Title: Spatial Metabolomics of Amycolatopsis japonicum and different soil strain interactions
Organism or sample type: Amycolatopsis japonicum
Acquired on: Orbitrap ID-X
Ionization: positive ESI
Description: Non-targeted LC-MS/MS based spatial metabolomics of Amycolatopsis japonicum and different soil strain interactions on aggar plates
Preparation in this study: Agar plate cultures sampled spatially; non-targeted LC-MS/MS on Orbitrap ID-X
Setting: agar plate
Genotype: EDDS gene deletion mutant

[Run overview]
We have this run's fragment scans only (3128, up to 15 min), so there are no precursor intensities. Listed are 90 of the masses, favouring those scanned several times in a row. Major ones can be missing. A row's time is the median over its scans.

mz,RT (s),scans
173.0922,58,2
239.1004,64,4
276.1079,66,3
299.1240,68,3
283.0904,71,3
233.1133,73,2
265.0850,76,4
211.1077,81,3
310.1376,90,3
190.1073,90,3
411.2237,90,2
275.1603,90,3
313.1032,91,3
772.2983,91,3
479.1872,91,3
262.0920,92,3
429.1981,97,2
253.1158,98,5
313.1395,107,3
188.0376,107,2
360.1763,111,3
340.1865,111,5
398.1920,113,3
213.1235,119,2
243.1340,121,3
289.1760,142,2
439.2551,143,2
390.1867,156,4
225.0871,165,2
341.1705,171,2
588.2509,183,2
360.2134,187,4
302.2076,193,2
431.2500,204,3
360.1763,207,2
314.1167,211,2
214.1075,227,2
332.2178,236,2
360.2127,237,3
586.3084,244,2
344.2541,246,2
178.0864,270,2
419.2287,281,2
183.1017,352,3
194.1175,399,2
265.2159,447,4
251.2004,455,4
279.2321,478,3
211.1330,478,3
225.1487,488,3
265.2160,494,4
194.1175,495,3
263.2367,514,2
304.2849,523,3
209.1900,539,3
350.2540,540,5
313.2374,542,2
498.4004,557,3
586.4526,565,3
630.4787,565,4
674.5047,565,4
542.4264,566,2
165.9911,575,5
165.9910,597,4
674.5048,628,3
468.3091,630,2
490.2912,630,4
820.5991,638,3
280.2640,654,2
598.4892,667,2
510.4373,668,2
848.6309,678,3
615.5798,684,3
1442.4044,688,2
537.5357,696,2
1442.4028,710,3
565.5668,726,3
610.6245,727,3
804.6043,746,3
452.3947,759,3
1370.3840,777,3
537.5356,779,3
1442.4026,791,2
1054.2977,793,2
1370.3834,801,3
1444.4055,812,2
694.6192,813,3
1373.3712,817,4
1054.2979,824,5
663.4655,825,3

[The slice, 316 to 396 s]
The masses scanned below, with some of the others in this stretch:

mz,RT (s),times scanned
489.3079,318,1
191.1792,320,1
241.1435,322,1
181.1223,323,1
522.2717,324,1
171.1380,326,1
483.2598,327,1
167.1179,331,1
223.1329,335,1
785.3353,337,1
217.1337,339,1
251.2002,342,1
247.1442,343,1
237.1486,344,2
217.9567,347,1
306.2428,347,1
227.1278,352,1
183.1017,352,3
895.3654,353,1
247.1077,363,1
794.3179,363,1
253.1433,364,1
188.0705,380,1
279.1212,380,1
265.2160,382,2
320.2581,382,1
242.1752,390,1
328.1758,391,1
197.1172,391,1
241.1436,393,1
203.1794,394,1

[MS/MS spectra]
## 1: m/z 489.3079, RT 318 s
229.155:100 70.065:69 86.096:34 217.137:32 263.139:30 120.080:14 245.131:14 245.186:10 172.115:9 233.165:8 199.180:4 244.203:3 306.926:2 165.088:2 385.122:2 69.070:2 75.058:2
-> Ion formula C26H41N4O5+; adduct and structure open. Estimated probability 0.91.
Annotated peaks:
  70.065 C4H8N+
  86.096 C5H12N+
  120.080 C8H10N+
  229.155 C11H21N2O3+
  233.165 C14H21N2O+
  245.131 C19H17+
  245.186 C12H25N2O3+
  263.139 C14H19N2O3+

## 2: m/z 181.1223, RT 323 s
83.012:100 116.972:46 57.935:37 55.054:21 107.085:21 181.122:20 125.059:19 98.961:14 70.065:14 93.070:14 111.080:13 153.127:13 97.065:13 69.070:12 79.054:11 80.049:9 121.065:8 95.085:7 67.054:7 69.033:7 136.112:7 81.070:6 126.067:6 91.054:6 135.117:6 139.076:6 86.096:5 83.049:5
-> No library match. No formula scored well. Losses from the precursor: CO to 153.127, C4H8 to 125.059. Small ions: 153.127 C10H17O+, 139.076 C8H11O2+, 136.112 C9H14N+, 135.117 C10H15+, 125.059 C7H9O2+, 121.065 C8H9O+, 111.080 C7H11O+, 107.085 C8H11+, 97.065 C6H9O+, 95.085 C7H11+, 93.070 C7H9+, 91.054 C7H7+, 86.096 C5H12N+, 83.049 C5H7O+, 83.012 C4H3O2+, 81.070 C6H9+, 79.054 C6H7+, 69.070 C5H9+, 69.033 C4H5O+, 67.054 C5H7+, 55.054 C4H7+.

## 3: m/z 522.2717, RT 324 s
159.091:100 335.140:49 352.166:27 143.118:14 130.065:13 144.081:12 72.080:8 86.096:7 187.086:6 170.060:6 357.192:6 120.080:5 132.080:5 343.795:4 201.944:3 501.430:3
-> Ion C28H36N5O5+, likely [M+H]+ of C28H35N5O5; structure open. Estimated probability 1.00. Class: Polypeptides.
Chance of each structure for C28H35N5O5 [M+H]+:
  15% CC(C)CC(N)C(=O)NCC(=O)NC(Cc1c[nH]c2ccccc12)C(=O)NC(Cc1ccccc1)C(=O)O (in silico)
  85% something else
Annotated peaks:
  72.080 C4H10N+
  86.096 C5H12N+
  120.080 C8H10N+
  130.065 C9H8N+
  132.080 C9H10N+
  143.118 C7H15N2O+
  144.081 C10H10N+
  159.091 C10H11N2+
  170.060 C11H8NO+
  187.086 C11H11N2O+
  352.166 C20H22N3O3+ loss of C8H14N2O2
  357.192 C19H25N4O3+ loss of C9H11NO2

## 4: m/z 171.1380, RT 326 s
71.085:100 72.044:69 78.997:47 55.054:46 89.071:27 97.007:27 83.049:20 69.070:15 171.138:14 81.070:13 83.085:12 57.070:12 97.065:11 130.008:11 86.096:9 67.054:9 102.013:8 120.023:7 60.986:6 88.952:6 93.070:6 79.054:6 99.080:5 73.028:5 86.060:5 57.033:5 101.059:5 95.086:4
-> Ion C10H19O2+, likely [M+H]+ of C10H18O2; structure open. Estimated probability 0.93.
Annotated peaks:
  55.054 C4H7+ loss of C6H12O2
  57.033 C3H5O+ loss of C7H14O
  57.070 C4H9+ loss of C6H10O2
  67.054 C5H7+ loss of C5H12O2
  69.070 C5H9+ loss of C5H10O2
  71.085 C5H11+ loss of C5H8O2
  73.028 C3H5O2+ loss of C7H14
  79.054 C6H7+
  81.070 C6H9+ loss of C4H10O2
  83.049 C5H7O+ loss of C5H12O
  83.085 C6H11+ loss of C4H8O2
  93.070 C7H9+
  97.065 C6H9O+ loss of C4H10O
  99.080 C6H11O+ loss of C4H8O
  101.059 C5H9O2+ loss of C5H10
  171.138 C10H19O2+ precursor

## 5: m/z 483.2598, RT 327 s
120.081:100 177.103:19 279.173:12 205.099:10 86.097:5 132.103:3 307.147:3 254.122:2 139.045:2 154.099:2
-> Ion C26H35N4O5+, likely [M+H]+ of C26H34N4O5; structure open. Estimated probability 1.00. Class: Polypeptides.
Annotated peaks:
  86.097 C5H12N+
  120.081 C8H10N+

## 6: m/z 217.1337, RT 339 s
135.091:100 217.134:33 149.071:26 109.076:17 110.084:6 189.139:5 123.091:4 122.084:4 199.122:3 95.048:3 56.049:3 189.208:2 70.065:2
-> Ion formula C13H17N2O+; adduct and structure open. Estimated probability 0.99.
Annotated peaks:
  109.076 C6H9N2+ loss of C7H8O
  123.091 C7H11N2+ loss of C6H6O
  135.091 C8H11N2+ loss of C5H6O
  149.071 C8H9N2O+ loss of C5H8
  217.134 C13H17N2O+ precursor

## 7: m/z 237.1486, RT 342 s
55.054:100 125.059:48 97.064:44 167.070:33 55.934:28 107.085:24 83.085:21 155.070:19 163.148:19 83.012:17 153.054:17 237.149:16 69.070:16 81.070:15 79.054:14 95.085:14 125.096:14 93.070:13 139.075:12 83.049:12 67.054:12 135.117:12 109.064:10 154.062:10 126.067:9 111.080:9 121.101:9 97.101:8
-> Ion formula C14H21O3+; adduct and structure open. Estimated probability 1.00. Class: Pyrans.
Annotated peaks:
  55.054 C4H7+ loss of C10H14O3
  67.054 C5H7+ loss of C9H14O3
  69.070 C5H9+ loss of C9H12O3
  79.054 C6H7+ loss of C8H14O3
  81.070 C6H9+ loss of C8H12O3
  83.012 C4H3O2+ loss of C10H18O
  83.049 C5H7O+ loss of C9H14O2
  83.085 C6H11+ loss of C8H10O3
  93.070 C7H9+ loss of C7H12O3
  95.085 C7H11+ loss of C7H10O3
  97.064 C6H9O+ loss of C8H12O2
  97.101 C7H13+ loss of C7H8O3
  107.085 C8H11+ loss of C6H10O3
  109.064 C7H9O+ loss of C7H12O2
  111.080 C7H11O+ loss of C7H10O2
  121.101 C9H13+ loss of C5H8O3
  125.059 C7H9O2+ loss of C7H12O
  125.096 C8H13O+ loss of C6H8O2
  135.117 C10H15+ loss of C4H6O3
  139.075 C8H11O2+ loss of C6H10O
  153.054 C8H9O3+ loss of C6H12
  155.070 C8H11O3+ loss of C6H10
  163.148 C12H19+ loss of C2H2O3
  167.070 C9H11O3+ loss of C5H10
  237.149 C14H21O3+ precursor

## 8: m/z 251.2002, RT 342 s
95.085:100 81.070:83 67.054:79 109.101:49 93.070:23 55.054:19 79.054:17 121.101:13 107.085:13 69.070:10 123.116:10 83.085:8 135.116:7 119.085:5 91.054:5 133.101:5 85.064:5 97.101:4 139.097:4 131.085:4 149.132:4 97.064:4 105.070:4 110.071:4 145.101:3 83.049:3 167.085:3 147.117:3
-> Ion formula C16H27O2+; adduct and structure open. Estimated probability 1.00. Class: Fatty Acyls.
Annotated peaks:
  55.054 C4H7+ loss of C12H20O2
  67.054 C5H7+ loss of C11H20O2
  69.070 C5H9+ loss of C11H18O2
  79.054 C6H7+ loss of C10H20O2
  81.070 C6H9+ loss of C10H18O2
  83.085 C6H11+ loss of C10H16O2
  85.064 C5H9O+ loss of C11H18O
  91.054 C7H7+ loss of C9H20O2
  93.070 C7H9+ loss of C9H18O2
  95.085 C7H11+ loss of C9H16O2
  97.064 C6H9O+ loss of C10H18O
  97.101 C7H13+ loss of C9H14O2
  105.070 C8H9+ loss of C8H18O2
  107.085 C8H11+ loss of C8H16O2
  109.101 C8H13+ loss of C8H14O2
  119.085 C9H11+ loss of C7H16O2
  121.101 C9H13+ loss of C7H14O2
  123.116 C9H15+ loss of C7H12O2
  131.085 C10H11+
  133.101 C10H13+ loss of C6H14O2
  135.116 C10H15+ loss of C6H12O2
  149.132 C11H17+ loss of C5H10O2

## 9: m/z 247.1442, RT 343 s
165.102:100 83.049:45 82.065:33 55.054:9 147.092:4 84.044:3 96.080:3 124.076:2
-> Ion formula C14H19N2O2+; adduct and structure open. Estimated probability 0.99.
Annotated peaks:
  55.054 C4H7+ loss of C10H12N2O2
  82.065 C5H8N+ loss of C9H11NO2
  83.049 C5H7O+ loss of C9H12N2O
  165.102 C9H13N2O+ loss of C5H6O

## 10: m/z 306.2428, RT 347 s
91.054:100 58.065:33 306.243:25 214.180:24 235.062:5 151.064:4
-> Ion C19H32NO2+, likely [M]+ of C19H32NO2; structure open. Estimated probability 0.97. Class: Benzene and substituted derivatives.
Chance of each structure for C19H32NO2 [M]+:
  21% C[N+](C)(CCCCCCCCCC(=O)O)Cc1ccccc1 (in silico)
  79% something else
Annotated peaks:
  58.065 C3H8N+
  91.054 C7H7+
  214.180 C12H24NO2+ loss of C7H8
  306.243 C19H32NO2+ precursor

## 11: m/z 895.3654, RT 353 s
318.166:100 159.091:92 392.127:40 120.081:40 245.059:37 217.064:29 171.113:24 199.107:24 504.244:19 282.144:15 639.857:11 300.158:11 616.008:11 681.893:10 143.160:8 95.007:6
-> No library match. No formula scored well. Small ions: 159.091 C10H11N2+, 120.081 C8H10N+.

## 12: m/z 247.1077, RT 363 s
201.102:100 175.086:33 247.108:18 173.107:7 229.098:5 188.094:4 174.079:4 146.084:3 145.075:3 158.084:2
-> Ion C13H15N2O3+, likely [M+H]+ of C13H14N2O3; structure open. Estimated probability 0.98.
Chance of each structure for C13H14N2O3 [M+H]+:
  6% Cc1nc2cccc(OC(C)C(=O)O)c2nc1C (in silico)
  4% 2-[(6-methoxyquinolin-8-yl)amino]propanoic acid, COc1cc(NC(C)C(=O)O)c2ncccc2c1
  90% something else
Annotated peaks:
  173.107 C11H13N2+ loss of C2H2O3
  175.086 C10H11N2O+ loss of C3H4O2
  201.102 C12H13N2O+ loss of CH2O2
  247.108 C13H15N2O3+ precursor

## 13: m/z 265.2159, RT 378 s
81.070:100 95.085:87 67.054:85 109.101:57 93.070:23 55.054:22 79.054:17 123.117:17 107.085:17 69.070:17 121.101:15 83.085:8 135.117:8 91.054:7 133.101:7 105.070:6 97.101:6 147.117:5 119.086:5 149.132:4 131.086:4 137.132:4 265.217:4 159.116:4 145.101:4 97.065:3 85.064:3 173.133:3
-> Ion formula C17H29O2+; adduct and structure open. Estimated probability 1.00. Class: Fatty Acyls.
Annotated peaks:
  55.054 C4H7+
  67.054 C5H7+ loss of C12H22O2
  69.070 C5H9+ loss of C12H20O2
  79.054 C6H7+ loss of C11H22O2
  81.070 C6H9+ loss of C11H20O2
  83.085 C6H11+ loss of C11H18O2
  91.054 C7H7+ loss of C10H22O2
  93.070 C7H9+ loss of C10H20O2
  95.085 C7H11+ loss of C10H18O2
  97.101 C7H13+ loss of C10H16O2
  105.070 C8H9+ loss of C9H20O2
  107.085 C8H11+ loss of C9H18O2
  109.101 C8H13+ loss of C9H16O2
  119.086 C9H11+ loss of C8H18O2
  121.101 C9H13+ loss of C8H16O2
  123.117 C9H15+ loss of C8H14O2
  131.086 C10H11+
  133.101 C10H13+ loss of C7H16O2
  135.117 C10H15+ loss of C7H14O2
  137.132 C10H17+ loss of C7H12O2
  147.117 C11H15+ loss of C6H14O2
  149.132 C11H17+ loss of C6H12O2
  265.217 C17H29O2+ precursor

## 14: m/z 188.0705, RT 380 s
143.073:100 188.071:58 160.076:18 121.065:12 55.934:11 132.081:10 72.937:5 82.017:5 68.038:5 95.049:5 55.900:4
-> Ion formula C11H10NO2+; adduct and structure open. Estimated probability 0.95.
Annotated peaks:
  95.049 C6H7O+ loss of C5H3NO
  121.065 C8H9O+ loss of C3HNO
  132.081 C9H10N+ loss of C2O2
  143.073 C10H9N+•
  160.076 C10H10NO+ loss of CO
  188.071 C11H10NO2+ precursor

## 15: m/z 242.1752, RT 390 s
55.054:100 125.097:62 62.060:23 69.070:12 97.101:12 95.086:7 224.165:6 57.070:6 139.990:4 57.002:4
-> Ion C13H24NO3+, likely [M+H]+ of C13H23NO3; structure open. Estimated probability 0.97. Class: Organonitrogen compounds.
Chance of each structure for C13H23NO3 [M+H]+:
  44% Asenjonamide A, CCCCC=C(C)C(=O)C(C)C(=O)NCCO
  56% something else
Annotated peaks:
  55.054 C4H7+ loss of C9H17NO3
  57.070 C4H9+ loss of C9H15NO3
  62.060 C2H8NO+ loss of C11H16O2
  69.070 C5H9+ loss of C8H15NO3
  95.086 C7H11+ loss of C6H13NO3
  97.101 C7H13+ loss of C6H11NO3
  125.097 C8H13O+ loss of C5H11NO2

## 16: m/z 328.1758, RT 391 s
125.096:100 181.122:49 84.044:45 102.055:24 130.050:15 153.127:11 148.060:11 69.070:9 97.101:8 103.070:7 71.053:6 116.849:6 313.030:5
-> Ion formula C16H26NO6+; adduct and structure open. Estimated probability 1.00. Class: Carboxylic acids and derivatives.
Annotated peaks:
  69.070 C5H9+
  84.044 C4H6NO+
  97.101 C7H13+
  102.055 C4H8NO2+
  125.096 C8H13O+
  130.050 C5H8NO3+ loss of C11H18O3
  148.060 C5H10NO4+ loss of C11H16O2
  153.127 C10H17O+ loss of C6H9NO5
  181.122 C11H17O2+ loss of C5H9NO4

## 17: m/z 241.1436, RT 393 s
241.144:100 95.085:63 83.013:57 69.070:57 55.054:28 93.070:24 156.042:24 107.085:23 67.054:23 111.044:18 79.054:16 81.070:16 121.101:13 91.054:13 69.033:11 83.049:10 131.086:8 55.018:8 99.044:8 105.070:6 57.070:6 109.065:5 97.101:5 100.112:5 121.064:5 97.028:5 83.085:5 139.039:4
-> Ion C13H21O4+, likely [M+H]+ of C13H20O4; structure open. Estimated probability 1.00.
Annotated peaks:
  55.018 C3H3O+ loss of C10H18O3
  55.054 C4H7+ loss of C9H14O4
  57.070 C4H9+ loss of C9H12O4
  67.054 C5H7+ loss of C8H14O4
  69.033 C4H5O+ loss of C9H16O3
  69.070 C5H9+ loss of C8H12O4
  79.054 C6H7+ loss of C7H14O4
  81.070 C6H9+ loss of C7H12O4
  83.013 C4H3O2+ loss of C9H18O2
  83.049 C5H7O+ loss of C8H14O3
  83.085 C6H11+ loss of C7H10O4
  91.054 C7H7+ loss of C6H14O4
  93.070 C7H9+ loss of C6H12O4
  95.085 C7H11+ loss of C6H10O4
  97.028 C5H5O2+ loss of C8H16O2
  97.101 C7H13+ loss of C6H8O4
  99.044 C5H7O2+ loss of C8H14O2
  105.070 C8H9+ loss of C5H12O4
  107.085 C8H11+ loss of C5H10O4
  109.065 C7H9O+ loss of C6H12O3
  111.044 C6H7O2+ loss of C7H14O2
  121.064 C8H9O+ loss of C5H12O3
  121.101 C9H13+ loss of C4H8O4
  131.086 C10H11+
  139.039 C7H7O3+ loss of C6H14O
  156.042 C7H8O4+•
  241.144 C13H21O4+ precursor

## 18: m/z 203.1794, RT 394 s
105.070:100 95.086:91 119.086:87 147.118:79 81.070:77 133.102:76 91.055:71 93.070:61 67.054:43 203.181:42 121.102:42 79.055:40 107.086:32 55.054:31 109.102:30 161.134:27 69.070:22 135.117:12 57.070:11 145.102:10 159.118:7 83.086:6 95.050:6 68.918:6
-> Ion formula C15H23+; adduct and structure open. Estimated probability 1.00.
Annotated peaks:
  55.054 C4H7+ loss of C11H16
  57.070 C4H9+ loss of C11H14
  67.054 C5H7+ loss of C10H16
  69.070 C5H9+ loss of C10H14
  79.055 C6H7+ loss of C9H16
  81.070 C6H9+ loss of C9H14
  83.086 C6H11+ loss of C9H12
  91.055 C7H7+ loss of C8H16
  93.070 C7H9+ loss of C8H14
  95.086 C7H11+ loss of C8H12
  105.070 C8H9+ loss of C7H14
  107.086 C8H11+ loss of C7H12
  109.102 C8H13+ loss of C7H10
  119.086 C9H11+ loss of C6H12
  121.102 C9H13+ loss of C6H10
  135.117 C10H15+ loss of C5H8
  203.181 C15H23+ precursor

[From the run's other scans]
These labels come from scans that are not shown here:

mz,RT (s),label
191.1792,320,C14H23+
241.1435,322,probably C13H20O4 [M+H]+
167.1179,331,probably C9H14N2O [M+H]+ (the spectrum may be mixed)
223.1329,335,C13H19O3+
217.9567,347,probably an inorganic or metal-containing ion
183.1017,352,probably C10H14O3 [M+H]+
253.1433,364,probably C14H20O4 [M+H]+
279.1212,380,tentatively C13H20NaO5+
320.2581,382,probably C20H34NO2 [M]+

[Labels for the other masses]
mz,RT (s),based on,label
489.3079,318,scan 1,C26H41N4O5+
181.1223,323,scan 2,unknown
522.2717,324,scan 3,probably C28H35N5O5 [M+H]+
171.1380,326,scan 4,probably C10H18O2 [M+H]+
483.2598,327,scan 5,probably C26H34N4O5 [M+H]+
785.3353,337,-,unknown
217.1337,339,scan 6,C13H17N2O+
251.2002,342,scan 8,C16H27O2+
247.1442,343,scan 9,C14H19N2O2+
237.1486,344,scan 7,C14H21O3+
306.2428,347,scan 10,probably C19H32NO2 [M]+
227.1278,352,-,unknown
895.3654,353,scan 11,unknown
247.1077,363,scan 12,probably C13H14N2O3 [M+H]+
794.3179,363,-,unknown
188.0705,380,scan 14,C11H10NO2+
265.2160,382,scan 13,C17H29O2+
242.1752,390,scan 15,probably C13H23NO3 [M+H]+
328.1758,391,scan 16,C16H26NO6+
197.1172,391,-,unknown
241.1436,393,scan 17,probably C13H20O4 [M+H]+
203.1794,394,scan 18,C15H23+